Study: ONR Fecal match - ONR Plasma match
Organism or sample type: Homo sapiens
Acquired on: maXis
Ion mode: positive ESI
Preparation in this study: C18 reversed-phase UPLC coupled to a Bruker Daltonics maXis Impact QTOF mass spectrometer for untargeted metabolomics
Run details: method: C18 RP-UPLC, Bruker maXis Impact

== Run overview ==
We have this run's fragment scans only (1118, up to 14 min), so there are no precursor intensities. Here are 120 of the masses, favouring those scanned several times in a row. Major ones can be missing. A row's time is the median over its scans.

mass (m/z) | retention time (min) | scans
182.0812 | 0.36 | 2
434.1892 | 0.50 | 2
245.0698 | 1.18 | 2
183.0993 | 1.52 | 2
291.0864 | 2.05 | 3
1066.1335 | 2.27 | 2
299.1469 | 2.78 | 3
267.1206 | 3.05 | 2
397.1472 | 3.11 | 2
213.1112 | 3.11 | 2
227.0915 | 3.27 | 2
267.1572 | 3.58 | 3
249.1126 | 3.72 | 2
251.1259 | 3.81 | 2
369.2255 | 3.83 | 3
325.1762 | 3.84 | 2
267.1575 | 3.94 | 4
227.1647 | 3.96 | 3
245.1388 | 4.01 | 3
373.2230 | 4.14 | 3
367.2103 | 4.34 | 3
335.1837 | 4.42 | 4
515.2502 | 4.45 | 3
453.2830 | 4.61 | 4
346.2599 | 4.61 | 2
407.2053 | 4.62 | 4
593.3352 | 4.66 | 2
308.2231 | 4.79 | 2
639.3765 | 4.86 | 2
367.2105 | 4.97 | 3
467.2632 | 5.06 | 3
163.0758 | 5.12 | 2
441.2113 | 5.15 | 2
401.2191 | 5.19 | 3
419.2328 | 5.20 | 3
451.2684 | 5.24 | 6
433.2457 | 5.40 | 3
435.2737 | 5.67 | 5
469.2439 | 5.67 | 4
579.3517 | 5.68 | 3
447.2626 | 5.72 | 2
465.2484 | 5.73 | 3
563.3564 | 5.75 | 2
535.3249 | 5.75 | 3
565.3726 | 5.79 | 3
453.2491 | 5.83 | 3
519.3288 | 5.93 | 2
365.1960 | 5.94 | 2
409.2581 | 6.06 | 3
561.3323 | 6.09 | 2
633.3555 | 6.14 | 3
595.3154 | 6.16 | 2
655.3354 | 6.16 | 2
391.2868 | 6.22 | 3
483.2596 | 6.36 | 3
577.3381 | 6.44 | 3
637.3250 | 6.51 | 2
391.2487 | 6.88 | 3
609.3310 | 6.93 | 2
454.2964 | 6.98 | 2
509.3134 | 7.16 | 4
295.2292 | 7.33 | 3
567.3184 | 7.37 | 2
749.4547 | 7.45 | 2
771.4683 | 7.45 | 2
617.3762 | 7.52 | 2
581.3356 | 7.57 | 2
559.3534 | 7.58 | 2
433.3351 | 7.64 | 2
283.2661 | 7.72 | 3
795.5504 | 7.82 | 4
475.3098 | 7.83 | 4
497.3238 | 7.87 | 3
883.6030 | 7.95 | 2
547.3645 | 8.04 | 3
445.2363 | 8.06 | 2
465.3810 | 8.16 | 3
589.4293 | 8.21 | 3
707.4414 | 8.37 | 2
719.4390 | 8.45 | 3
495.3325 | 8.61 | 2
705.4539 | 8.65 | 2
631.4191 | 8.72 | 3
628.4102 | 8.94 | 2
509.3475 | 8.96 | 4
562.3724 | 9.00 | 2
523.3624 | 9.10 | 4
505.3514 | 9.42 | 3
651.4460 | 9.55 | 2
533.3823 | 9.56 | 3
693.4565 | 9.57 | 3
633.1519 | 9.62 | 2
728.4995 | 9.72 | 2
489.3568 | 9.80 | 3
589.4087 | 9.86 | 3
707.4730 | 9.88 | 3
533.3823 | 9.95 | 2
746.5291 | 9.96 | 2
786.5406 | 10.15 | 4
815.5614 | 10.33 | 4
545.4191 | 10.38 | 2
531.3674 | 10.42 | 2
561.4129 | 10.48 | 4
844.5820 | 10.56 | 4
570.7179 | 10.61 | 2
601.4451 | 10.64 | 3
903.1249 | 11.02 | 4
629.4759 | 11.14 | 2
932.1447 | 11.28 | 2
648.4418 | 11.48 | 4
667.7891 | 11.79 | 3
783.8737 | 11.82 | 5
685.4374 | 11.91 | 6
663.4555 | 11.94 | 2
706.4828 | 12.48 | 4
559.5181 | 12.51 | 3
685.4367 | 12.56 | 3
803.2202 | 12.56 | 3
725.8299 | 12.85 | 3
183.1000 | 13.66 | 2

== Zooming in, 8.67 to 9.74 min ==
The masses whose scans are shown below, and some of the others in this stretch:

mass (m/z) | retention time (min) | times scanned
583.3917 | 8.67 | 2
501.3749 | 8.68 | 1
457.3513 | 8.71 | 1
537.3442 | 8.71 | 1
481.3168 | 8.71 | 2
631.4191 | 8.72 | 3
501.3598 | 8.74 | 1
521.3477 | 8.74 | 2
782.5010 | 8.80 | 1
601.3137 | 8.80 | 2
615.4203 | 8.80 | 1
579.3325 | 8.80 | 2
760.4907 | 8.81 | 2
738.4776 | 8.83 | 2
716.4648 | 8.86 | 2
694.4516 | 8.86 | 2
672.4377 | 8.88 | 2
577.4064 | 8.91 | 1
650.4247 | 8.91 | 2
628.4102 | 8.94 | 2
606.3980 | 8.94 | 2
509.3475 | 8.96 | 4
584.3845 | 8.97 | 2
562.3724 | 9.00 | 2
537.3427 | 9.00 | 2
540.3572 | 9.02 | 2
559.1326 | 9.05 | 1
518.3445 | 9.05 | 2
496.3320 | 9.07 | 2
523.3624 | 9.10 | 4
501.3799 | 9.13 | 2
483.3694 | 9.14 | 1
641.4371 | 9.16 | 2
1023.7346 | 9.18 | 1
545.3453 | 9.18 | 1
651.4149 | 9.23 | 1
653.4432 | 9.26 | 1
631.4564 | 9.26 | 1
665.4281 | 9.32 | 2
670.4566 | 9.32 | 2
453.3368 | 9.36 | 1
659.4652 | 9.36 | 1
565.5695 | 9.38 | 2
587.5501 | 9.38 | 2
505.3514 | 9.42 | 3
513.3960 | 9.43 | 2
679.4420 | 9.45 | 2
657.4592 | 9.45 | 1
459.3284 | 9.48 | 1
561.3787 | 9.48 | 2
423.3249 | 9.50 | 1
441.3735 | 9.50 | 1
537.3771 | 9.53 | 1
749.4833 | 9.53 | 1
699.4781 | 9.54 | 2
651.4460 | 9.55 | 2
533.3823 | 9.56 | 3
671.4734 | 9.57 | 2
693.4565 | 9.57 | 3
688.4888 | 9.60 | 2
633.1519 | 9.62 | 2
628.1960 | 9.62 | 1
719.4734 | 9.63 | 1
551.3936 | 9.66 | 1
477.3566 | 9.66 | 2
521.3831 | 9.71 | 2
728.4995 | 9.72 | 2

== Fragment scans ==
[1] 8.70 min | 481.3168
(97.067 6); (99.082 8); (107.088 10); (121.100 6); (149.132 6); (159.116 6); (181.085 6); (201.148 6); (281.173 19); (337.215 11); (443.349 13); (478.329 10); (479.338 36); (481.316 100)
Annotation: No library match. No confident formula. Small ions: 99.082 C6H11O+.

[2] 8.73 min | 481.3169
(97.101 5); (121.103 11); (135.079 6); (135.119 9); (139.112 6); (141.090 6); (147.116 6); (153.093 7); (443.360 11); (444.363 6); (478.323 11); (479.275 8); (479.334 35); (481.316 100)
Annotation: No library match. No confident formula. Small ions: 135.119 C10H15+, 121.103 C9H13+, 97.101 C7H13+.

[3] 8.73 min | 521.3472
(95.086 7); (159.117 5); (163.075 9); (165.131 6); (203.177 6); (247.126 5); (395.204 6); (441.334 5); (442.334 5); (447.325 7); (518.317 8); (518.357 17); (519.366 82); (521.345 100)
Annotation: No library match. No confident formula. Small ions: 95.086 C7H11+.

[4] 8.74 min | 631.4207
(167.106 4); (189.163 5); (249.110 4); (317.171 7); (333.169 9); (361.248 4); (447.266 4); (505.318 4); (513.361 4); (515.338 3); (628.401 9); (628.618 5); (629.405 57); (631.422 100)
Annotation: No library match. Formula candidates: C35H60NaO8+, score 0.14.

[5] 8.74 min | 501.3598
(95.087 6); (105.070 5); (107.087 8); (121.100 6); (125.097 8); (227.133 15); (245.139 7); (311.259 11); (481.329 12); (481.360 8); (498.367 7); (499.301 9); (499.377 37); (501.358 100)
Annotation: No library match. No confident formula. Small ions: 107.087 C8H11+, 95.087 C7H11+.

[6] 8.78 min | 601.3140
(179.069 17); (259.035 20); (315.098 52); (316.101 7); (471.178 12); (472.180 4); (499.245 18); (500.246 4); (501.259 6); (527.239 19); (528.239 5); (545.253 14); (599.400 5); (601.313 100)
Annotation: C28H51NaO10P+; most likely C28H51O10P as [M+Na]+. No structure assigned. Confidence 0.84.

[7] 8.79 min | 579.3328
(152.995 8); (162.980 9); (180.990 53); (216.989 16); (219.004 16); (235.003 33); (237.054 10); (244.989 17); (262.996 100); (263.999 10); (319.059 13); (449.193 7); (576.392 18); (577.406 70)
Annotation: Comes out with scan 6, and together they fit one molecule, C28H51O10P, as [M+Na]+ there and [M+H]+ here. That would make the ion C28H52O10P+.

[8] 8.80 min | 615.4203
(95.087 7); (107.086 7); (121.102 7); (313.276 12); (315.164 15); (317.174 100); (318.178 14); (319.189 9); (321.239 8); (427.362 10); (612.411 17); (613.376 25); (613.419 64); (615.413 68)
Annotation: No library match. No confident formula. Small ions: 121.102 C9H13+, 107.086 C8H11+, 95.087 C7H11+.

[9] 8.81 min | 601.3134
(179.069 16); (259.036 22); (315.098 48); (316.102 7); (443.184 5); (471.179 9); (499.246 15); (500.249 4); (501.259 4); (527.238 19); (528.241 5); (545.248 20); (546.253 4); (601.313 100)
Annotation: C28H51NaO10P+; most likely C28H51O10P as [M+Na]+. No structure assigned. Confidence 0.85.

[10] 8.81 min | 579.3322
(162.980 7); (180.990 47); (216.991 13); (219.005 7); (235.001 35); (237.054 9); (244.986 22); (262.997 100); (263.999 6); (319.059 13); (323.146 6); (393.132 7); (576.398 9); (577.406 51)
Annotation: Comes out with scan 6, and the two masses fit one molecule, C28H51O10P, as [M+Na]+ there and [M+H]+ here. The ion is then C28H52O10P+.

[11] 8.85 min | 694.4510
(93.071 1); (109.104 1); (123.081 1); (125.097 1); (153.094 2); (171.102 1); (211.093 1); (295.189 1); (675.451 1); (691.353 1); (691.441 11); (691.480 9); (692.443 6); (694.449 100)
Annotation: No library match. No confident formula. Small ions: 93.071 C7H9+.

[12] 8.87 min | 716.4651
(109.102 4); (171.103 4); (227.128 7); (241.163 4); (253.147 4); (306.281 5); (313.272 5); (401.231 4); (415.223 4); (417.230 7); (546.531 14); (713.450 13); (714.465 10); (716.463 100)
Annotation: Best ion formula, uncertain: C34H70NO12S+. This scan alone may not settle the call.

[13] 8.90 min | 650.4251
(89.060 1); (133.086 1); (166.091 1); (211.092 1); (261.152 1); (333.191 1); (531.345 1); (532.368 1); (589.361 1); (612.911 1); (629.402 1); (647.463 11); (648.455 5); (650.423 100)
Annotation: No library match. No confident formula. Small ions: 89.060 C4H9O2+.

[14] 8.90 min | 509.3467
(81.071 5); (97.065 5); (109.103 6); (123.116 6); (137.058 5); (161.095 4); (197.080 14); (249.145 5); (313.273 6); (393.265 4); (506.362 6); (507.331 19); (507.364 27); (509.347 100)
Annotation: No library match. No confident formula. Small ions: 109.103 C8H13+, 81.071 C6H9+.

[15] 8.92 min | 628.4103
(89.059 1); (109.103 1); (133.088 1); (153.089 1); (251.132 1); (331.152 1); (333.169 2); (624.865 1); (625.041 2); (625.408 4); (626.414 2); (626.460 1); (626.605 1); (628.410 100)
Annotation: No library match. No confident formula. Small ions: 109.103 C8H13+, 89.059 C4H9O2+. Often a marker: 89.059 (polyethylene glycol unit); isomers are possible.

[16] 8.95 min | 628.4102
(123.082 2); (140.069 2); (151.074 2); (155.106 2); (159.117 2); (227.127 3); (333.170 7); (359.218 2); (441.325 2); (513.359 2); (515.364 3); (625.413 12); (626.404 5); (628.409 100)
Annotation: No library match. No confident formula. Small ions: 123.082 C8H11O+.

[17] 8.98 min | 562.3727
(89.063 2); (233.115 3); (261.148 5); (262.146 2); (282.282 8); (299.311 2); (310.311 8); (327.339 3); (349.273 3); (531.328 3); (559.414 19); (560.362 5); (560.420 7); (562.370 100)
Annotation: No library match. No confident formula. Neutral losses: CH5N to 531.328.

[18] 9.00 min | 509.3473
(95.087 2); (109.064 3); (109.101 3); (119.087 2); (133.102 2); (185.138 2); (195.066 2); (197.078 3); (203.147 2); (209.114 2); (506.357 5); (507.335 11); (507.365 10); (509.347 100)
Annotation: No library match. No confident formula. Small ions: 133.102 C10H13+, 119.087 C9H11+, 95.087 C7H11+.

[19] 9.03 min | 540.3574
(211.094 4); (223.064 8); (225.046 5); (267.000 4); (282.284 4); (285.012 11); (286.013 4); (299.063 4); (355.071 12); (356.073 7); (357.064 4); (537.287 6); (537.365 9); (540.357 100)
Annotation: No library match. No confident formula.

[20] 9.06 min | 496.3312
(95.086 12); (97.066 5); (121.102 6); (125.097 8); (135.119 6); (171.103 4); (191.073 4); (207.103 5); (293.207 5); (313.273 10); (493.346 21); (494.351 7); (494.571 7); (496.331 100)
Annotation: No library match. No confident formula. Small ions: 135.119 C10H15+, 121.102 C9H13+.

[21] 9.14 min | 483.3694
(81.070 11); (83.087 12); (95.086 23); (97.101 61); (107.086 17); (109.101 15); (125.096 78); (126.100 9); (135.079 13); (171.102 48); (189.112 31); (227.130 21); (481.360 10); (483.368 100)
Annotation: The ion is C28H51O6+. Another ion of the same compound would help confirm this. Confidence 0.91.

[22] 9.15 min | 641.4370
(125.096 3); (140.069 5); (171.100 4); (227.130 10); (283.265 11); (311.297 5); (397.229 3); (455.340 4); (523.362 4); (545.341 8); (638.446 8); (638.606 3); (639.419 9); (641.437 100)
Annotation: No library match. No confident formula.

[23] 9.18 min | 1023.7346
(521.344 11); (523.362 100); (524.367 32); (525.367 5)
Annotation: Best ion formula, uncertain: C56H104NaO14+. Some main peaks are unassigned, so the spectrum may be mixed.

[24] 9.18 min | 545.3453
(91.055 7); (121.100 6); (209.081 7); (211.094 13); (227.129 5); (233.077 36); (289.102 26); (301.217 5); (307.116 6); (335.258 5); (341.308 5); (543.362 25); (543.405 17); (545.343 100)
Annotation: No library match. No confident formula. Small ions: 91.055 C7H7+. Often a marker: 91.055 (benzyl or tropylium); isomers are possible.

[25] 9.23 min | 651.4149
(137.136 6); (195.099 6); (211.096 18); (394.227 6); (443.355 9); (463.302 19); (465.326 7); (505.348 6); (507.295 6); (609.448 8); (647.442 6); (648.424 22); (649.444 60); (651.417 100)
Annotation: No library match. No confident formula.

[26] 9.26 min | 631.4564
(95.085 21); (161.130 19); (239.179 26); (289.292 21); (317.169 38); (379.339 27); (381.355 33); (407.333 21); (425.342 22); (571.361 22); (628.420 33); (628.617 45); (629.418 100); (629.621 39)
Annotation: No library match. No confident formula.

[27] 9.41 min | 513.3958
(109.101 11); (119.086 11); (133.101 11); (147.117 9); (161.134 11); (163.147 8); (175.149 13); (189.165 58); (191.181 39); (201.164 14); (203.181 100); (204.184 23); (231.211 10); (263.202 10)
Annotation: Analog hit: Oleanolic acid 3-acetate | CC(=O)OC1CCC2(C)C(CCC3(C)C2CC=C2C4CC(C)(C)CCC4(C(=O)O)CCC23C)C1(C)C | [M+H]+ | delta +14.0157 | +CH2. That gives C33H52O4 ([M+H]+). The scaffold is a hypothesis.

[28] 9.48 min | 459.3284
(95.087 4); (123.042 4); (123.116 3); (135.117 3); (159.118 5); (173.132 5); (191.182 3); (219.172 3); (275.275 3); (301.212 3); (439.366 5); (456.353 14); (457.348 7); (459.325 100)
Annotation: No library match. No confident formula. Small ions: 159.118 C12H15+, 95.087 C7H11+.

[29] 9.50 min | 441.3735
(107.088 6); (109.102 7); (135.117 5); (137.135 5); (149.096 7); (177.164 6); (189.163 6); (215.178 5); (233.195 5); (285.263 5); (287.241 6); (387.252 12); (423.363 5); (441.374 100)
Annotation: Fragments: 149.096 C10H13O+, 109.102 C8H13+. The ion is C30H49O2+.

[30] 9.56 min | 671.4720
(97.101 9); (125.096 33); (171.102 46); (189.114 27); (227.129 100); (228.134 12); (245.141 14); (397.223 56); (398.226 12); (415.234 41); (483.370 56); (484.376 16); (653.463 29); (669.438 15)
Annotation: Best ion formula, uncertain: C37H67O10+.

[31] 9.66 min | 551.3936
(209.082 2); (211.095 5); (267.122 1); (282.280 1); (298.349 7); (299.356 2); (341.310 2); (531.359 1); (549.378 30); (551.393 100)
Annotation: Fragments: 341.310 C21H41O3+, 211.095 C9H16NaO4+, 209.082 C11H13O4+. Best ion formula, uncertain: C30H56NaO7+.

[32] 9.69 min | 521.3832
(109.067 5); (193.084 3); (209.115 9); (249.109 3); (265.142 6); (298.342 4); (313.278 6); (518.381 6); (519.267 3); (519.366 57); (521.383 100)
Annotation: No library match. Formula candidates: C26H53N2O8+, score 0.22. Small ions: 109.067 C7H9O+.

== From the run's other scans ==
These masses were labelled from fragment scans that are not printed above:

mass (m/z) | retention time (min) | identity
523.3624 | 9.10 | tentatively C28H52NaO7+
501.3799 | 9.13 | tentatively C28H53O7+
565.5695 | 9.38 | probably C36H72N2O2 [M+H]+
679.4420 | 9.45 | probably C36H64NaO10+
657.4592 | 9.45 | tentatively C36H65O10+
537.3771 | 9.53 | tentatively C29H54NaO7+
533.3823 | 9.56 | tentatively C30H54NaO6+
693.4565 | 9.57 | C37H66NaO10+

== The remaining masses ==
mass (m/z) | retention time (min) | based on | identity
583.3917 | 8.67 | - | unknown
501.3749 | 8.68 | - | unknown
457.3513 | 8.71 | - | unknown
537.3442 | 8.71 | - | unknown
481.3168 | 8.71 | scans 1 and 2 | unknown
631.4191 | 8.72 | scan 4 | unknown
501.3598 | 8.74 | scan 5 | unknown
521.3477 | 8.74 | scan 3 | unknown
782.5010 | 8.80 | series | likely a PEG-type polymer or detergent, in a series with steps of C2H4O
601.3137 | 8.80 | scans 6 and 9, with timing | probably [M+Na]+ of the molecule that gives 579.3325 (C28H51O10P)
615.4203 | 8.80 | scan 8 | unknown
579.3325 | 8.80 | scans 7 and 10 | probably C28H51O10P [M+H]+
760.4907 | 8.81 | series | likely a PEG-type polymer or detergent, in a series with steps of C2H4O
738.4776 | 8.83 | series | likely a PEG-type polymer or detergent, in a series with steps of C2H4O
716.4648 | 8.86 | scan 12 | tentatively C34H70NO12S+, in a PEG-type series, so probably a contaminant
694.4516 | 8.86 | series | likely a PEG-type polymer or detergent, in a series with steps of C2H4O
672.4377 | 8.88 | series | likely a PEG-type polymer or detergent, in a series with steps of C2H4O
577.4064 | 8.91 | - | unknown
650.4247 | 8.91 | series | likely a PEG-type polymer or detergent, in a series with steps of C2H4O
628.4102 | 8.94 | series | likely a PEG-type polymer or detergent, in a series with steps of C2H4O
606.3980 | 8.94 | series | likely a PEG-type polymer or detergent, in a series with steps of C2H4O
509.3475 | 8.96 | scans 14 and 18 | unknown
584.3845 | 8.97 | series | likely a PEG-type polymer or detergent, in a series with steps of C2H4O
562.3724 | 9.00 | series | likely a PEG-type polymer or detergent, in a series with steps of C2H4O
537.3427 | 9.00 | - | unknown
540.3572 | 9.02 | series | likely a PEG-type polymer or detergent, in a series with steps of C2H4O
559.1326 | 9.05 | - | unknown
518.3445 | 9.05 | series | likely a PEG-type polymer or detergent, in a series with steps of C2H4O
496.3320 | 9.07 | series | likely a PEG-type polymer or detergent, in a series with steps of C2H4O
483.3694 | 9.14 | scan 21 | probably C28H51O6+
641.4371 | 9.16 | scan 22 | unknown
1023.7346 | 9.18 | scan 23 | tentatively C56H104NaO14+ (the spectrum may be mixed)
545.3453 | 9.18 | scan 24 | unknown
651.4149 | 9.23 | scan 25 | unknown
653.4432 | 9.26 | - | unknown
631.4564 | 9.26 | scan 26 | unknown
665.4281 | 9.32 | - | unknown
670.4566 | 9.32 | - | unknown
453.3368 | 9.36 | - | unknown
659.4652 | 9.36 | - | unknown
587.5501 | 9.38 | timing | probably [M+Na]+ of the molecule that gives 565.5695 (C36H72N2O2)
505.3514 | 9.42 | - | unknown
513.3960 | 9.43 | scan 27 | probably C33H52O4 [M+H]+
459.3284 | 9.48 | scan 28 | unknown
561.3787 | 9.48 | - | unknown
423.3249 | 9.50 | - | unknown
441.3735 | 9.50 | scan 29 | probably C30H49O2+
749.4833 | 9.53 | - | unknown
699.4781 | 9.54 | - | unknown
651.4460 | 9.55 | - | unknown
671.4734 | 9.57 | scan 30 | tentatively C37H67O10+
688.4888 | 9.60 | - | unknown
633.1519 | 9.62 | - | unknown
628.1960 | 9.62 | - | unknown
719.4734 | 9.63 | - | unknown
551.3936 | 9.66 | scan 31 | tentatively C30H56NaO7+
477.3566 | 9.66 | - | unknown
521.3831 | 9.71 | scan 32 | unknown
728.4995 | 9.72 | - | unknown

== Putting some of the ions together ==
- At 8.80 min, 2 masses probably come from one molecule, C28H51O10P: 579.3325 [M+H]+ and 601.3137 [M+Na]+.
- At 9.38 min, 2 masses probably come from one molecule, C36H72N2O2: 565.5695 [M+H]+ and 587.5501 [M+Na]+.